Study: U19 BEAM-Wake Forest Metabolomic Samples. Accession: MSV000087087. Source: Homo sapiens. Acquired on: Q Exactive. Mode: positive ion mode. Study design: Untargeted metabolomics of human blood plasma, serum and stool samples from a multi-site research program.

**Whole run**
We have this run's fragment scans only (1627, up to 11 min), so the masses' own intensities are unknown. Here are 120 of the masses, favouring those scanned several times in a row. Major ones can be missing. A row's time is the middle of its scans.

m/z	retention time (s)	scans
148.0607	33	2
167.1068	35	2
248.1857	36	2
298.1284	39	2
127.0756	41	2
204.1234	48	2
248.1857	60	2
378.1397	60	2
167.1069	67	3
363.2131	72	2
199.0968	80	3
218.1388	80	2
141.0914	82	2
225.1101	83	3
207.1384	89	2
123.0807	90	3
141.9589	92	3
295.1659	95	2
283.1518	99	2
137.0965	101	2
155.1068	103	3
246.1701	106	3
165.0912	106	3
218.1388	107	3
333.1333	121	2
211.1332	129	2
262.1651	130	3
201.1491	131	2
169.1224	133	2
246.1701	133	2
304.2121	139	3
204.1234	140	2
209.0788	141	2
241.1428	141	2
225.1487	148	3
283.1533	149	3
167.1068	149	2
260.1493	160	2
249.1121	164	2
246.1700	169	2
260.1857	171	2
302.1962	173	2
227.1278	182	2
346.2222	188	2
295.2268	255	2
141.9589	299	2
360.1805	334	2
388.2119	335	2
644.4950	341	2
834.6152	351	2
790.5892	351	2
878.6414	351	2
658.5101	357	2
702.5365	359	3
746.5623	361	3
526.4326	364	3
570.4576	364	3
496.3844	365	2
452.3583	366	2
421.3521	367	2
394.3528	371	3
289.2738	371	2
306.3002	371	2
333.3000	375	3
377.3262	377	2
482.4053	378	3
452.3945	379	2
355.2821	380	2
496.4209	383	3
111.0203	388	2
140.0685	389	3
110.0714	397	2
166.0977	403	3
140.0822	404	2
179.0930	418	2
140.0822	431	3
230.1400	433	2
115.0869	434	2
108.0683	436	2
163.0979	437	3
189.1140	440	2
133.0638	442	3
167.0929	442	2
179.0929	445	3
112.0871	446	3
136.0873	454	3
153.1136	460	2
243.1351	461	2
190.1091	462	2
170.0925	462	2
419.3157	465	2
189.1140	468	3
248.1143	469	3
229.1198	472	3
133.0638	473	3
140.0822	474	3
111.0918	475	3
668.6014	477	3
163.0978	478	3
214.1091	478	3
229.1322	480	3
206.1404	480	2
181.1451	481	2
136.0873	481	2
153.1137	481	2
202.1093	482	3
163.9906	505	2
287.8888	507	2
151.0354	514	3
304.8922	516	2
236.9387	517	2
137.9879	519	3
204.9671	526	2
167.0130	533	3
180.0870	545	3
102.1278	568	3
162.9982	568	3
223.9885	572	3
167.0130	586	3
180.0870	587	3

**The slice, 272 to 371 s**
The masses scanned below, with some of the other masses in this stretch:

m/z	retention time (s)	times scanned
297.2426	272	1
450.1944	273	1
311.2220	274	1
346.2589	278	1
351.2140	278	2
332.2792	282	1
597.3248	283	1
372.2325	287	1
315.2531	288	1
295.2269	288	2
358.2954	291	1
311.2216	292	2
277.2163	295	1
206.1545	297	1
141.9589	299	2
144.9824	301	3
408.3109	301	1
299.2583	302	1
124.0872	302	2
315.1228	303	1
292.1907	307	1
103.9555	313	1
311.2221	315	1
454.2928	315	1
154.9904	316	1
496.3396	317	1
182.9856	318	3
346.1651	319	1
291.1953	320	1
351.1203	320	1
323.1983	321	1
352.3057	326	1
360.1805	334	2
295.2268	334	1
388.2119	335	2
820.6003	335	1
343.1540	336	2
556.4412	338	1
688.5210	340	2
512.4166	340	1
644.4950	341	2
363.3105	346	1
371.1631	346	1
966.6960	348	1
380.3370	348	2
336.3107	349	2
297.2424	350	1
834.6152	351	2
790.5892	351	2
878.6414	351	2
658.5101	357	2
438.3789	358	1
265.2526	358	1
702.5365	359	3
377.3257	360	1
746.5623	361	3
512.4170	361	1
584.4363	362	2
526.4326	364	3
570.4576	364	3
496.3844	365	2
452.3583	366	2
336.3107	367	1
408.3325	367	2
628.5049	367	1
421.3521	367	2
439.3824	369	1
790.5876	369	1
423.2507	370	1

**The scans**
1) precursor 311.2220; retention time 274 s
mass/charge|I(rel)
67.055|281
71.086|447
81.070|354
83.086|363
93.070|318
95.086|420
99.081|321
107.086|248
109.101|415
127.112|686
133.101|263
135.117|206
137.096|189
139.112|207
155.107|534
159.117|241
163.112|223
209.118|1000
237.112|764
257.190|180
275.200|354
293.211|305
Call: Composition C18H31O4+; not identified further.
Peak assignments:
  67.055 C5H7+
  71.086 C5H11+
  81.070 C6H9+
  83.086 C6H11+
  93.070 C7H9+
  95.086 C7H11+
  99.081 C6H11O+
  107.086 C8H11+
  109.101 C8H13+
  127.112 C8H15O+ (loss of C10H16O3)
  133.101 C10H13+ (loss of C8H18O4)
  135.117 C10H15+ (loss of C8H16O4)
  137.096 C9H13O+ (loss of C9H18O3)
  139.112 C9H15O+ (loss of C9H16O3)
  155.107 C9H15O2+ (loss of C9H16O2)
  159.117 C12H15+
  163.112 C11H15O+ (loss of C7H16O3)
  209.118 C12H17O3+ (loss of C6H14O)
  257.190 C18H25O+ (loss of 3 H2O)
  275.200 C18H27O2+ (loss of 2 H2O)
  293.211 C18H29O3+ (loss of H2O)

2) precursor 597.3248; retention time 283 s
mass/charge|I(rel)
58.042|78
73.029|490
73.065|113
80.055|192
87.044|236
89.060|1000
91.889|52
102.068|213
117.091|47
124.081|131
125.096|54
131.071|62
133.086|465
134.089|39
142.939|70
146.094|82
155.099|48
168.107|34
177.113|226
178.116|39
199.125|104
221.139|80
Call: C29H50NaO11+; most likely C29H50O11 as [M+Na]+. No structure assigned. Another ion of the same compound would help confirm this.
Peak assignments:
  73.029 C3H5O2+
  73.065 C4H9O+
  87.044 C4H7O2+
  89.060 C4H9O2+
  117.091 C6H13O2+
  125.096 C8H13O+
  131.071 C6H11O3+
  133.086 C6H13O3+
  177.113 C8H17O4+
  221.139 C10H21O5+

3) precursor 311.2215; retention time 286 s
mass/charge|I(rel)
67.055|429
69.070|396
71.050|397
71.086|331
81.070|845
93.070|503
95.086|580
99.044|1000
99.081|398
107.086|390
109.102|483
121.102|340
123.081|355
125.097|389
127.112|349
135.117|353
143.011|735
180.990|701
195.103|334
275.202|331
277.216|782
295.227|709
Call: Composition C18H31O4+; not identified further.
Peak assignments:
  67.055 C5H7+
  69.070 C5H9+
  71.050 C4H7O+
  71.086 C5H11+
  81.070 C6H9+
  93.070 C7H9+
  95.086 C7H11+
  99.044 C5H7O2+
  99.081 C6H11O+
  107.086 C8H11+
  109.102 C8H13+
  121.102 C9H13+ (loss of C9H18O4)
  123.081 C8H11O+ (loss of C10H20O3)
  125.097 C8H13O+ (loss of C10H18O3)
  127.112 C8H15O+ (loss of C10H16O3)
  135.117 C10H15+ (loss of C8H16O4)
  195.103 C11H15O3+ (loss of C7H16O)
  275.202 C18H27O2+ (loss of 2 H2O)
Structure candidates for C18H30O4 [M+H]+, most likely first:
  0.09 Sterebin A, CC(=O)C=CC1C(C)(O)C(O)C(O)C2C(C)(C)CCCC21C
  0.91 something else

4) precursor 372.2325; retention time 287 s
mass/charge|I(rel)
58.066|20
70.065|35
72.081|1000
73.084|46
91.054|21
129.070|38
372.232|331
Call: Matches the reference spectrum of tamoxifen. Formula C26H29NO, ion [M+H]+, structure CCC(=C(c1ccccc1)c1ccc(OCCN(C)C)cc1)c1ccccc1. No standard was run, so an isomer is possible.
Peak assignments:
  58.066 C3H8N+ dimethyliminium
  70.065 C4H8N+
  72.081 C4H10N+ (piece *CCN(C)C)
  91.054 C7H7+
  129.070 C10H9+
  372.232 C26H30NO+ precursor

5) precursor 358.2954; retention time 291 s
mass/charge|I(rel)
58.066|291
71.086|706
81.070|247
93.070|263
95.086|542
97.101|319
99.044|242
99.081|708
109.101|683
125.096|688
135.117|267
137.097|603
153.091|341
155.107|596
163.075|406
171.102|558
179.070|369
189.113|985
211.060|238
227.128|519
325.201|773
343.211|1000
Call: Ion formula probably C20H40NO4+. This scan alone may not settle the call.
Peak assignments:
  58.066 C3H8N+
  71.086 C5H11+
  81.070 C6H9+
  93.070 C7H9+
  95.086 C7H11+
  97.101 C7H13+
  99.044 C5H7O2+
  99.081 C6H11O+
  109.101 C8H13+
  125.096 C8H13O+
  135.117 C10H15+
  137.097 C9H13O+
  153.091 C9H13O2+
  155.107 C9H15O2+
  163.075 C10H11O2+
  171.102 C9H15O3+ (loss of C11H25NO)
  189.113 C9H17O4+ (loss of C11H23N)

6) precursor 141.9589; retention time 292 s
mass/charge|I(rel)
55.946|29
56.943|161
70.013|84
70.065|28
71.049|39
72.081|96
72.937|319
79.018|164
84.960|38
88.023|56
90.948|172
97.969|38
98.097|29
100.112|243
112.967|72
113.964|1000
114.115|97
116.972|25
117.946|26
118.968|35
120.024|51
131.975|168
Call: Reads as inorganic or metal-containing ion.

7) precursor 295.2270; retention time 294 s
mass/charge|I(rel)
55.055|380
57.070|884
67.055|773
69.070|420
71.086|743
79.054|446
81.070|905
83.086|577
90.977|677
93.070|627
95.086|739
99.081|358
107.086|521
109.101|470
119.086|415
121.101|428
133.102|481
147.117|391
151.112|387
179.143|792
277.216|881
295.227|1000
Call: Composition C18H31O3+; not identified further. Class: Fatty Acyls.
Peak assignments:
  55.055 C4H7+
  57.070 C4H9+
  67.055 C5H7+
  69.070 C5H9+
  71.086 C5H11+
  79.054 C6H7+
  81.070 C6H9+
  83.086 C6H11+
  93.070 C7H9+
  95.086 C7H11+
  99.081 C6H11O+ (loss of C12H20O2)
  107.086 C8H11+ (loss of C10H20O3)
  109.101 C8H13+ (loss of C10H18O3)
  119.086 C9H11+ (loss of C9H20O3)
  121.101 C9H13+ (loss of C9H18O3)
  133.102 C10H13+ (loss of C8H18O3)
  147.117 C11H15+ (loss of C7H16O3)
  151.112 C10H15O+ (loss of C8H16O2)
  179.143 C12H19O+ (loss of C6H12O2)
  277.216 C18H29O2+ (loss of H2O)
  295.227 C18H31O3+ precursor

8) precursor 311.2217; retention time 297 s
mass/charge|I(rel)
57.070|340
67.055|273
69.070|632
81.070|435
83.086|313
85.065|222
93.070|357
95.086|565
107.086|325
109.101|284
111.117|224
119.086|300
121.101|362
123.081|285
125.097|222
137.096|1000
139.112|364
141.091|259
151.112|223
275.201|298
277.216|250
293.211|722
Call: Composition C18H31O4+; not identified further.
Peak assignments:
  57.070 C4H9+
  67.055 C5H7+
  69.070 C5H9+
  81.070 C6H9+
  83.086 C6H11+
  85.065 C5H9O+
  93.070 C7H9+
  95.086 C7H11+
  107.086 C8H11+
  109.101 C8H13+
  111.117 C8H15+
  119.086 C9H11+ (loss of C9H20O4)
  121.101 C9H13+ (loss of C9H18O4)
  123.081 C8H11O+ (loss of C10H20O3)
  125.097 C8H13O+ (loss of C10H18O3)
  137.096 C9H13O+ (loss of C9H18O3)
  139.112 C9H15O+ (loss of C9H16O3)
  141.091 C8H13O2+ (loss of C10H18O2)
  151.112 C10H15O+ (loss of C8H16O3)
  275.201 C18H27O2+ (loss of 2 H2O)
  293.211 C18H29O3+ (loss of H2O)

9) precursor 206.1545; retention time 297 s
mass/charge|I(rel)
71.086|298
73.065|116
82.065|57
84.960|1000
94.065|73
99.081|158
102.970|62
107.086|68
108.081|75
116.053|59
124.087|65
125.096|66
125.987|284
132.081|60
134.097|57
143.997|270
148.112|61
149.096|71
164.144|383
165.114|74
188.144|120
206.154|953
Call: Ion formula probably C13H20NO+.

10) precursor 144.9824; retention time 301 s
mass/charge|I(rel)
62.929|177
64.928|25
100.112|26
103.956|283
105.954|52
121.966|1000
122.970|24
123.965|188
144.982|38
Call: Reads as inorganic or metal-containing ion.

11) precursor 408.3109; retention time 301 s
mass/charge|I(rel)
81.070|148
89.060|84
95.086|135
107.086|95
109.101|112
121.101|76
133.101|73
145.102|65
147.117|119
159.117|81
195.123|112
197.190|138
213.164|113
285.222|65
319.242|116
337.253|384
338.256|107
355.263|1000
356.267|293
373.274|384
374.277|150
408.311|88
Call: [M+NH4]+ of C24H38O4; a weak lead is 7alpha-hydroxy-3-oxo-5beta-cholan-24-oate, CC(CCC(=O)O)C1CCC2C3C(O)CC4CC(=O)CCC4(C)C3CCC12C or something close to it.
Peak assignments:
  81.070 C6H9+
  95.086 C7H11+
  107.086 C8H11+
  109.101 C8H13+
  121.101 C9H13+
  133.101 C10H13+
  145.102 C11H13+
  147.117 C11H15+
  159.117 C12H15+
  197.190 C13H25O+
  213.164 C16H21+
  319.242 C24H31+
  337.253 C24H33O+
  355.263 C24H35O2+ (loss of 2 H2O + NH3)
  373.274 C24H37O3+ (loss of H2O + NH3)
  408.311 C24H42NO4+ precursor
Structure candidates for C24H38O4 [M+NH4]+, most likely first:
  0.39 7alpha-hydroxy-3-oxo-5beta-cholan-24-oate, CC(CCC(=O)O)C1CCC2C3C(O)CC4CC(=O)CCC4(C)C3CCC12C
  0.24 12alpha-hydroxy-3-oxo-5beta-cholan-24-oate, CC(CCC(=O)O)C1CCC2C3CCC4CC(=O)CCC4(C)C3CC(O)C12C
  0.06 3beta-Hydroxy-11-oxo-5beta-cholan-24-oic Acid, CC(CCC(=O)O)C1CCC2C3CCC4CC(O)CCC4(C)C3C(=O)CC12C
  0.05 CC(CCC(=O)O)C1CCC2C3CC(=O)C4CC(O)CCC4(C)C3CCC12C
  0.26 something else

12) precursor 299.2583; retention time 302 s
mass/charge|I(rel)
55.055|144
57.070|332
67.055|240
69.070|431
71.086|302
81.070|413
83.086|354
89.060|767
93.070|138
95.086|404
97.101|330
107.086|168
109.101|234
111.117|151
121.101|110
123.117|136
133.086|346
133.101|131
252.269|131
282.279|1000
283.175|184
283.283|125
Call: Composition C18H35O3+; not identified further.
Peak assignments:
  55.055 C4H7+
  57.070 C4H9+
  67.055 C5H7+
  69.070 C5H9+
  71.086 C5H11+
  81.070 C6H9+
  83.086 C6H11+
  93.070 C7H9+
  95.086 C7H11+
  97.101 C7H13+
  107.086 C8H11+
  109.101 C8H13+ (loss of C10H22O3)
  111.117 C8H15+ (loss of C10H20O3)
  121.101 C9H13+
  123.117 C9H15+ (loss of C9H20O3)
  133.101 C10H13+

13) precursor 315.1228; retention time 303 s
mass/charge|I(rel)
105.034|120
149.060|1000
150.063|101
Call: Likely Diethylene glycol dibenzoate, O=C(OCCOCCOC(=O)c1ccccc1)c1ccccc1 (C18H18O5, [M+H]+).
Peak assignments:
  105.034 C7H5O+ benzoyl
  149.060 C9H9O2+ (piece *CCOC(=O)c1ccccc1)
Structure candidates for C18H18O5 [M+H]+, most likely first:
  0.84 Diethylene glycol dibenzoate, O=C(OCCOCCOC(=O)c1ccccc1)c1ccccc1
  0.16 something else

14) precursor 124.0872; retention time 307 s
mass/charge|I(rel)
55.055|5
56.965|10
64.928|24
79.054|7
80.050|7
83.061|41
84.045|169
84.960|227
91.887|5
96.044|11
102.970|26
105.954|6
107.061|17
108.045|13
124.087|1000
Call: Ion formula probably C6H10N3+. This spectrum alone may not be enough to confirm it.

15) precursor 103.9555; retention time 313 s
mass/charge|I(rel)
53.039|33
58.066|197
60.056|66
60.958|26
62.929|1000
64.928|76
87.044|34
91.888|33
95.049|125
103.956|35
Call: No confident formula. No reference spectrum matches.

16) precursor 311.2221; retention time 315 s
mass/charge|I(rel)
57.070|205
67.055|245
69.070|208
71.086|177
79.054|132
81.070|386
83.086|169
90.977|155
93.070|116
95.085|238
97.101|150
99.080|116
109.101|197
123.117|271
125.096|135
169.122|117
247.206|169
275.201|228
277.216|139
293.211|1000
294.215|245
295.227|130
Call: Level 3: related to the [M+H-H2O]+ ion of 8-hydroxy-8-(3-octyloxiran-2-yl)octanoic acid, CCCCCCCCC1OC1C(O)CCCCCCC(=O)O, with +O -H2 (+13.9793 Da). That gives C18H31O4+. The formula is firmer than the structure.
Peak assignments:
  57.070 C4H9+
  67.055 C5H7+
  69.070 C5H9+
  71.086 C5H11+
  79.054 C6H7+
  81.070 C6H9+
  83.086 C6H11+
  93.070 C7H9+
  95.085 C7H11+
  97.101 C7H13+
  99.080 C6H11O+
  109.101 C8H13+
  123.117 C9H15+ (loss of C9H16O4)
  125.096 C8H13O+ (loss of C10H18O3)
  169.122 C10H17O2+ (loss of C8H14O2)
  247.206 C17H27O+ (loss of CH2O2 + H2O)
  275.201 C18H27O2+ (loss of 2 H2O)
  293.211 C18H29O3+ (loss of H2O)

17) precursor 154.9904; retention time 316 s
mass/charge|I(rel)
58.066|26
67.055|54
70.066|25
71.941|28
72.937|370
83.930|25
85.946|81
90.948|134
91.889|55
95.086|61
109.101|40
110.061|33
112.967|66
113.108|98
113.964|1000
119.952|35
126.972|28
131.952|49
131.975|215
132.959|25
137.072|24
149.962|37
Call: Reads as inorganic or metal-containing ion.

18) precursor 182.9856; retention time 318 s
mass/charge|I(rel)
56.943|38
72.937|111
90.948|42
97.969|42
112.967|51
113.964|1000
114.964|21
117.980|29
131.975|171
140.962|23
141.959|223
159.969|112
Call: Reads as inorganic or metal-containing ion.

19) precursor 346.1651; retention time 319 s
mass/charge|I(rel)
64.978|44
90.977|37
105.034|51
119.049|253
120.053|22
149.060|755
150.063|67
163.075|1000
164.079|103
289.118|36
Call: [M+NH4]+ of C19H20O5; a weak lead is 2-(2-benzoyloxyethoxy)ethyl 4-methylbenzoate, Cc1ccc(C(=O)OCCOCCOC(=O)c2ccccc2)cc1 or something close to it.
Peak assignments:
  105.034 C7H5O+
  119.049 C8H7O+
  149.060 C9H9O2+ (loss of C10H15NO3)
  163.075 C10H11O2+ (loss of C9H13NO3)
Structure candidates for C19H20O5 [M+NH4]+, most likely first:
  0.39 2-(2-benzoyloxyethoxy)ethyl 4-methylbenzoate, Cc1ccc(C(=O)OCCOCCOC(=O)c2ccccc2)cc1
  0.04 Cc1cccc(C(=O)OCCOCCOC(=O)c2ccccc2)c1 (in silico)
  0.57 something else

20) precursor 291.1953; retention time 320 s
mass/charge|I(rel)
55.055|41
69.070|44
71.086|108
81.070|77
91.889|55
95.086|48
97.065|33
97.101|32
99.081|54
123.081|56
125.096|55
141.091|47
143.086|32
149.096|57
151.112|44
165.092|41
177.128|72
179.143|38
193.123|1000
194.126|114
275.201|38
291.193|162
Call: Composition C18H27O3+; not identified further. This scan alone may not settle the call.
Peak assignments:
  55.055 C4H7+
  69.070 C5H9+
  71.086 C5H11+
  81.070 C6H9+
  95.086 C7H11+ (loss of C11H16O3)
  99.081 C6H11O+ (loss of C12H16O2)
  123.081 C8H11O+ (loss of C10H16O2)
  125.096 C8H13O+ (loss of C10H14O2)
  141.091 C8H13O2+ (loss of C10H14O)
  149.096 C10H13O+ (loss of C8H14O2)
  151.112 C10H15O+ (loss of C8H12O2)
  165.092 C10H13O2+ (loss of C8H14O)
  177.128 C12H17O+ (loss of C6H10O2)
  193.123 C12H17O2+ (loss of C6H10O)
  291.193 C18H27O3+ precursor

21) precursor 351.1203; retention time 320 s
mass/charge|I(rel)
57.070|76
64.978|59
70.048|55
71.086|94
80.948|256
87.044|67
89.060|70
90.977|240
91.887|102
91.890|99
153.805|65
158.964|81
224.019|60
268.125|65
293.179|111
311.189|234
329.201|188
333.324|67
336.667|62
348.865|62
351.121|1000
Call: Elutes with scan 19, and the two masses fit one molecule, C19H20O5, as [M+NH4]+ there and [M+Na]+ here. The ion is then C19H20NaO5+.

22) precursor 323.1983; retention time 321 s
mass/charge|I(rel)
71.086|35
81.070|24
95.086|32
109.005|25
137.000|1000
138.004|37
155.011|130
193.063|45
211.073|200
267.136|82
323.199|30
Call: Likely butyl 3-dibutoxyphosphorylpropanoate, CCCCOC(=O)CCP(=O)(OCCCC)OCCCC (C15H31O5P, [M+H]+).
Peak assignments:
  137.000 C3H6O4P+ (loss of C12H26O)
  155.011 C3H8O5P+ (loss of C12H24)
  193.063 C7H14O4P+ (loss of C8H18O)
  211.073 C7H16O5P+ (loss of C8H16)
  267.136 C11H24O5P+ (loss of C4H8)
  323.199 C15H32O5P+ precursor
Structure candidates for C15H31O5P [M+H]+, most likely first:
  0.72 butyl 3-dibutoxyphosphorylpropanoate, CCCCOC(=O)CCP(=O)(OCCCC)OCCCC
  0.28 something else

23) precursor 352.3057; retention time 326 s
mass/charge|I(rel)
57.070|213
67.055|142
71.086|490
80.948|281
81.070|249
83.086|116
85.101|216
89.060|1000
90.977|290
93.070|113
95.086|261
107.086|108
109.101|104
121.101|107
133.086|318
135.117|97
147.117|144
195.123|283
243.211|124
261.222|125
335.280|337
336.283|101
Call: C18H42NO5+; most likely C18H38O5 as [M+NH4]+. No structure assigned.
Peak assignments:
  57.070 C4H9+
  67.055 C5H7+
  71.086 C5H11+
  81.070 C6H9+
  83.086 C6H11+
  85.101 C6H13+
  93.070 C7H9+
  95.086 C7H11+
  107.086 C8H11+
  109.101 C8H13+
  121.101 C9H13+
  135.117 C10H15+
  147.117 C11H15+
  195.123 C8H19O5+ (loss of C10H23N)
  335.280 C18H39O5+ (loss of NH3)
Structure candidates for C18H38O5 [M+NH4]+, most likely first:
  0.44 2-[2-[2-(2-decoxyethoxy)ethoxy]ethoxy]ethanol, CCCCCCCCCCOCCOCCOCCOCCO
  0.04 2-[2-[2-[2-(8-methylnonoxy)ethoxy]ethoxy]ethoxy]ethanol, CC(C)CCCCCCCOCCOCCOCCOCCO
  0.52 something else

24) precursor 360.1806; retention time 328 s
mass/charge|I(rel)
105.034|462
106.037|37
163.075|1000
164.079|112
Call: [M+NH4]+ of C20H22O5; best candidate, uncertain: Di(propylene glycol) dibenzoate, CC(COCC(C)OC(=O)c1ccccc1)OC(=O)c1ccccc1.
Peak assignments:
  105.034 C7H5O+
  163.075 C10H11O2+ (loss of C10H15NO3)
Structure candidates for C20H22O5 [M+NH4]+, most likely first:
  0.63 Di(propylene glycol) dibenzoate, CC(COCC(C)OC(=O)c1ccccc1)OC(=O)c1ccccc1
  0.14 2-(2-benzoyloxypropoxy)propyl benzoate, CC(COC(=O)c1ccccc1)OCC(C)OC(=O)c1ccccc1
  0.06 2-(1-benzoyloxypropan-2-yloxy)propyl benzoate, CC(COC(=O)c1ccccc1)OC(C)COC(=O)c1ccccc1
  0.04 3-(3-benzoyloxypropoxy)propyl benzoate, O=C(OCCCOCCCOC(=O)c1ccccc1)c1ccccc1
  0.13 something else

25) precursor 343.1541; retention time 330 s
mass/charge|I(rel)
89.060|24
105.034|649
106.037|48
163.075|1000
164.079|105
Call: Comes out with scan 24, and together they fit one molecule, C20H22O5, as [M+NH4]+ there and [M+H]+ here. So this ion is probably C20H23O5+.
Peak assignments:
  105.034 C7H5O+
  163.075 C10H11O2+ (loss of C10H12O3)

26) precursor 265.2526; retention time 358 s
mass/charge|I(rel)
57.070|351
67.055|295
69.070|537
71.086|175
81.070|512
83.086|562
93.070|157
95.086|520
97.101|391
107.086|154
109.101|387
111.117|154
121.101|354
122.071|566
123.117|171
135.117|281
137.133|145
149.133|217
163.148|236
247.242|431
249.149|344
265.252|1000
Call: Composition C18H33O+; not identified further.
Peak assignments:
  57.070 C4H9+
  67.055 C5H7+ (loss of C13H26O)
  69.070 C5H9+ (loss of C13H24O)
  71.086 C5H11+ (loss of C13H22O)
  81.070 C6H9+ (loss of C12H24O)
  83.086 C6H11+ (loss of C12H22O)
  93.070 C7H9+ (loss of C11H24O)
  95.086 C7H11+ (loss of C11H22O)
  97.101 C7H13+ (loss of C11H20O)
  107.086 C8H11+ (loss of C10H22O)
  109.101 C8H13+ (loss of C10H20O)
  111.117 C8H15+ (loss of C10H18O)
  121.101 C9H13+ (loss of C9H20O)
  123.117 C9H15+ (loss of C9H18O)
  135.117 C10H15+ (loss of C8H18O)
  137.133 C10H17+ (loss of C8H16O)
  149.133 C11H17+ (loss of C7H16O)
  163.148 C12H19+ (loss of C6H14O)
  247.242 C18H31+ (loss of H2O)
  265.252 C18H33O+ precursor

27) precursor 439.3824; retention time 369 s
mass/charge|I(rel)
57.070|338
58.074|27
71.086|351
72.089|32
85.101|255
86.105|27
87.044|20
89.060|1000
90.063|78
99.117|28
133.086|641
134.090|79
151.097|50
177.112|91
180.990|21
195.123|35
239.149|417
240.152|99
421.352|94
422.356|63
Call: C23H52NO6+; most likely C23H48O6 as [M+NH4]+. No structure assigned. Class: Organooxygen compounds. The selected precursor is its M+1 isotope peak.

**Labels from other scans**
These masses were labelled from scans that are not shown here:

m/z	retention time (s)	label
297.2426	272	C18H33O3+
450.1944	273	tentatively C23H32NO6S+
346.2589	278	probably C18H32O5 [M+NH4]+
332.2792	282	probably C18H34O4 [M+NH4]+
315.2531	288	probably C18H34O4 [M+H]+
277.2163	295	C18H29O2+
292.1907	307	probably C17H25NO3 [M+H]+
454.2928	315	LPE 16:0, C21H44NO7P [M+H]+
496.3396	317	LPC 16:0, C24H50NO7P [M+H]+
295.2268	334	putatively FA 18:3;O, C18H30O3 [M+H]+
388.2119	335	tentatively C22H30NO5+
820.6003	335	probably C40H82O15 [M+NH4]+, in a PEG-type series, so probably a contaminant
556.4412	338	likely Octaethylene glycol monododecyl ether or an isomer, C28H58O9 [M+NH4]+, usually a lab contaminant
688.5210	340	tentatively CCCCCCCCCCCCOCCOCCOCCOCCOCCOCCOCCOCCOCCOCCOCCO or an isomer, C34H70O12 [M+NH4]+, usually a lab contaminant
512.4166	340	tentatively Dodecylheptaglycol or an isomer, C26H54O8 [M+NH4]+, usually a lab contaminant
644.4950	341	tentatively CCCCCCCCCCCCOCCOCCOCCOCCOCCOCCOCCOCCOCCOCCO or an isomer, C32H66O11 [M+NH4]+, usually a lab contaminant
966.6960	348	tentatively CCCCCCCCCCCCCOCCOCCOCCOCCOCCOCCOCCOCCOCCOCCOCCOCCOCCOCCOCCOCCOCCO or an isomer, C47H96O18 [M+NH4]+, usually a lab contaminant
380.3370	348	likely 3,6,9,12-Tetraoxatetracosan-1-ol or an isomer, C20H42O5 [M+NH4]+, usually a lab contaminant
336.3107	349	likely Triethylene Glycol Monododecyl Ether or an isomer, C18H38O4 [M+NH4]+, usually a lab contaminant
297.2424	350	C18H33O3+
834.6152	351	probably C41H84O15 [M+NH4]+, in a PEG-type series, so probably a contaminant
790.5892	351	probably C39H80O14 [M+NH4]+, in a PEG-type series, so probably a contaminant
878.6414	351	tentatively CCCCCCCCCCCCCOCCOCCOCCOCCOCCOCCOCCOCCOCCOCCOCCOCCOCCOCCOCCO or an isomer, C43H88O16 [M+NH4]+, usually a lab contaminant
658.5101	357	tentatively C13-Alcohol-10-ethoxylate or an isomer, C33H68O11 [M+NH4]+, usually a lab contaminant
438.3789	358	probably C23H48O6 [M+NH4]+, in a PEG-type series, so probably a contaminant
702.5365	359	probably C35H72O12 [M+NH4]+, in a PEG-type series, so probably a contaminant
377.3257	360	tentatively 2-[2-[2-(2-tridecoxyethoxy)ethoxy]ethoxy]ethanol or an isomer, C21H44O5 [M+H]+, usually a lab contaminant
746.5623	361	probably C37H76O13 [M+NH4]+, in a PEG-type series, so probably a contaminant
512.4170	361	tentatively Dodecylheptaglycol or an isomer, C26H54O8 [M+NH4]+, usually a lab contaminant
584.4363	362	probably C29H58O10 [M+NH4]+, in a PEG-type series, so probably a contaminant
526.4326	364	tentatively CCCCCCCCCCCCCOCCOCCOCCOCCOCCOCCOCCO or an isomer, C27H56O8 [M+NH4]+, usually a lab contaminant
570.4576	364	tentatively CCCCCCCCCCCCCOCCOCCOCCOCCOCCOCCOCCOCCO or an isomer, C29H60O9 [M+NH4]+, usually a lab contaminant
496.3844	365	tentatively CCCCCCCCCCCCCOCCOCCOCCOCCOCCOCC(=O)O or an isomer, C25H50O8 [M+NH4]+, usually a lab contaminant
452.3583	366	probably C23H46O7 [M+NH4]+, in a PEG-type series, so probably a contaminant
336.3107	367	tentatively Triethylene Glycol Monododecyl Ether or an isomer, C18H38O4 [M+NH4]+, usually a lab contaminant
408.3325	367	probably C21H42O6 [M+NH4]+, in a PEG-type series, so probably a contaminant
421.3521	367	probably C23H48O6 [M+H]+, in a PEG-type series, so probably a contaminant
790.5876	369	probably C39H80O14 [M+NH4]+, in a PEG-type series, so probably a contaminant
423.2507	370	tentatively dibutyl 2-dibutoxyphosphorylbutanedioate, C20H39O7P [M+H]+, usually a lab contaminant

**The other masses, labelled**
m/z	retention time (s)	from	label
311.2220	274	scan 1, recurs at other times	C18H31O4+ (perhaps background, or a peak's tail)
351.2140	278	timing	probably [M+Na]+ of the molecule that gives 346.2589 (C18H32O5)
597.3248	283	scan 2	probably C29H50O11 [M+Na]+
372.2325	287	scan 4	putatively tamoxifen, C26H29NO [M+H]+
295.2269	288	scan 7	C18H31O3+
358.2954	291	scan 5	tentatively C20H40NO4+
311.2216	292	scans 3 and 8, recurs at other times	C18H31O4+ (perhaps background, or a peak's tail)
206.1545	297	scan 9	tentatively C13H20NO+
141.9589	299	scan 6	probably an inorganic or metal-containing ion
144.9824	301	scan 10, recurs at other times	probably an inorganic or metal-containing ion (perhaps background, or a peak's tail)
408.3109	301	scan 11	tentatively 7alpha-hydroxy-3-oxo-5beta-cholan-24-oate or an isomer, C24H38O4 [M+NH4]+
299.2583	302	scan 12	C18H35O3+
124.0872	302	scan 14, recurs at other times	tentatively C6H10N3+ (perhaps background, or a peak's tail)
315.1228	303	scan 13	likely Diethylene glycol dibenzoate, C18H18O5 [M+H]+, usually a lab contaminant
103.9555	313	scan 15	no label
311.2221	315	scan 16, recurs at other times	C18H31O4+ (perhaps background, or a peak's tail)
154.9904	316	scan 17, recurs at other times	probably an inorganic or metal-containing ion (perhaps background, or a peak's tail)
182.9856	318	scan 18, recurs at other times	probably an inorganic or metal-containing ion (perhaps background, or a peak's tail)
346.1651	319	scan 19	tentatively 2-(2-benzoyloxyethoxy)ethyl 4-methylbenzoate or an isomer, C19H20O5 [M+NH4]+, usually a lab contaminant
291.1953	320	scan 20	probably C18H27O3+
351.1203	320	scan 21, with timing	probably [M+Na]+ of the molecule that gives 346.1651 (tentatively 2-(2-benzoyloxyethoxy)ethyl 4-methylbenzoate or an isomer), usually a lab contaminant
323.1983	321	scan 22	likely butyl 3-dibutoxyphosphorylpropanoate, C15H31O5P [M+H]+, usually a lab contaminant
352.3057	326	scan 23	probably C18H38O5 [M+NH4]+
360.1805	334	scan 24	tentatively Di(propylene glycol) dibenzoate, C20H22O5 [M+NH4]+, usually a lab contaminant
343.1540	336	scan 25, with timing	probably [M+H]+ of the molecule that gives 360.1805 (tentatively Di(propylene glycol) dibenzoate), usually a lab contaminant
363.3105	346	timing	probably [M+H]+ of the molecule that gives 380.3370 (likely 3,6,9,12-Tetraoxatetracosan-1-ol or an isomer), usually a lab contaminant
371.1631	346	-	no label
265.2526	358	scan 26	C18H33O+
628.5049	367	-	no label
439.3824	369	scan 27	perhaps an isotope peak of C23H52NO6+

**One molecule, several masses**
- At 278 s, 2 masses probably come from one molecule, C18H32O5: 346.2589 [M+NH4]+ and 351.2140 [M+Na]+.
- At 319 s, 2 masses probably come from one molecule, tentatively 2-(2-benzoyloxyethoxy)ethyl 4-methylbenzoate or an isomer (C19H20O5), usually a lab contaminant: 346.1651 [M+NH4]+ and 351.1203 [M+Na]+.
- At 334 s, 2 masses probably come from one molecule, tentatively Di(propylene glycol) dibenzoate (C20H22O5), usually a lab contaminant: 360.1805 [M+NH4]+ and 343.1540 [M+H]+.
- At 348 s, 2 masses probably come from one molecule, likely 3,6,9,12-Tetraoxatetracosan-1-ol or an isomer (C20H42O5), usually a lab contaminant: 380.3370 [M+NH4]+ and 363.3105 [M+H]+.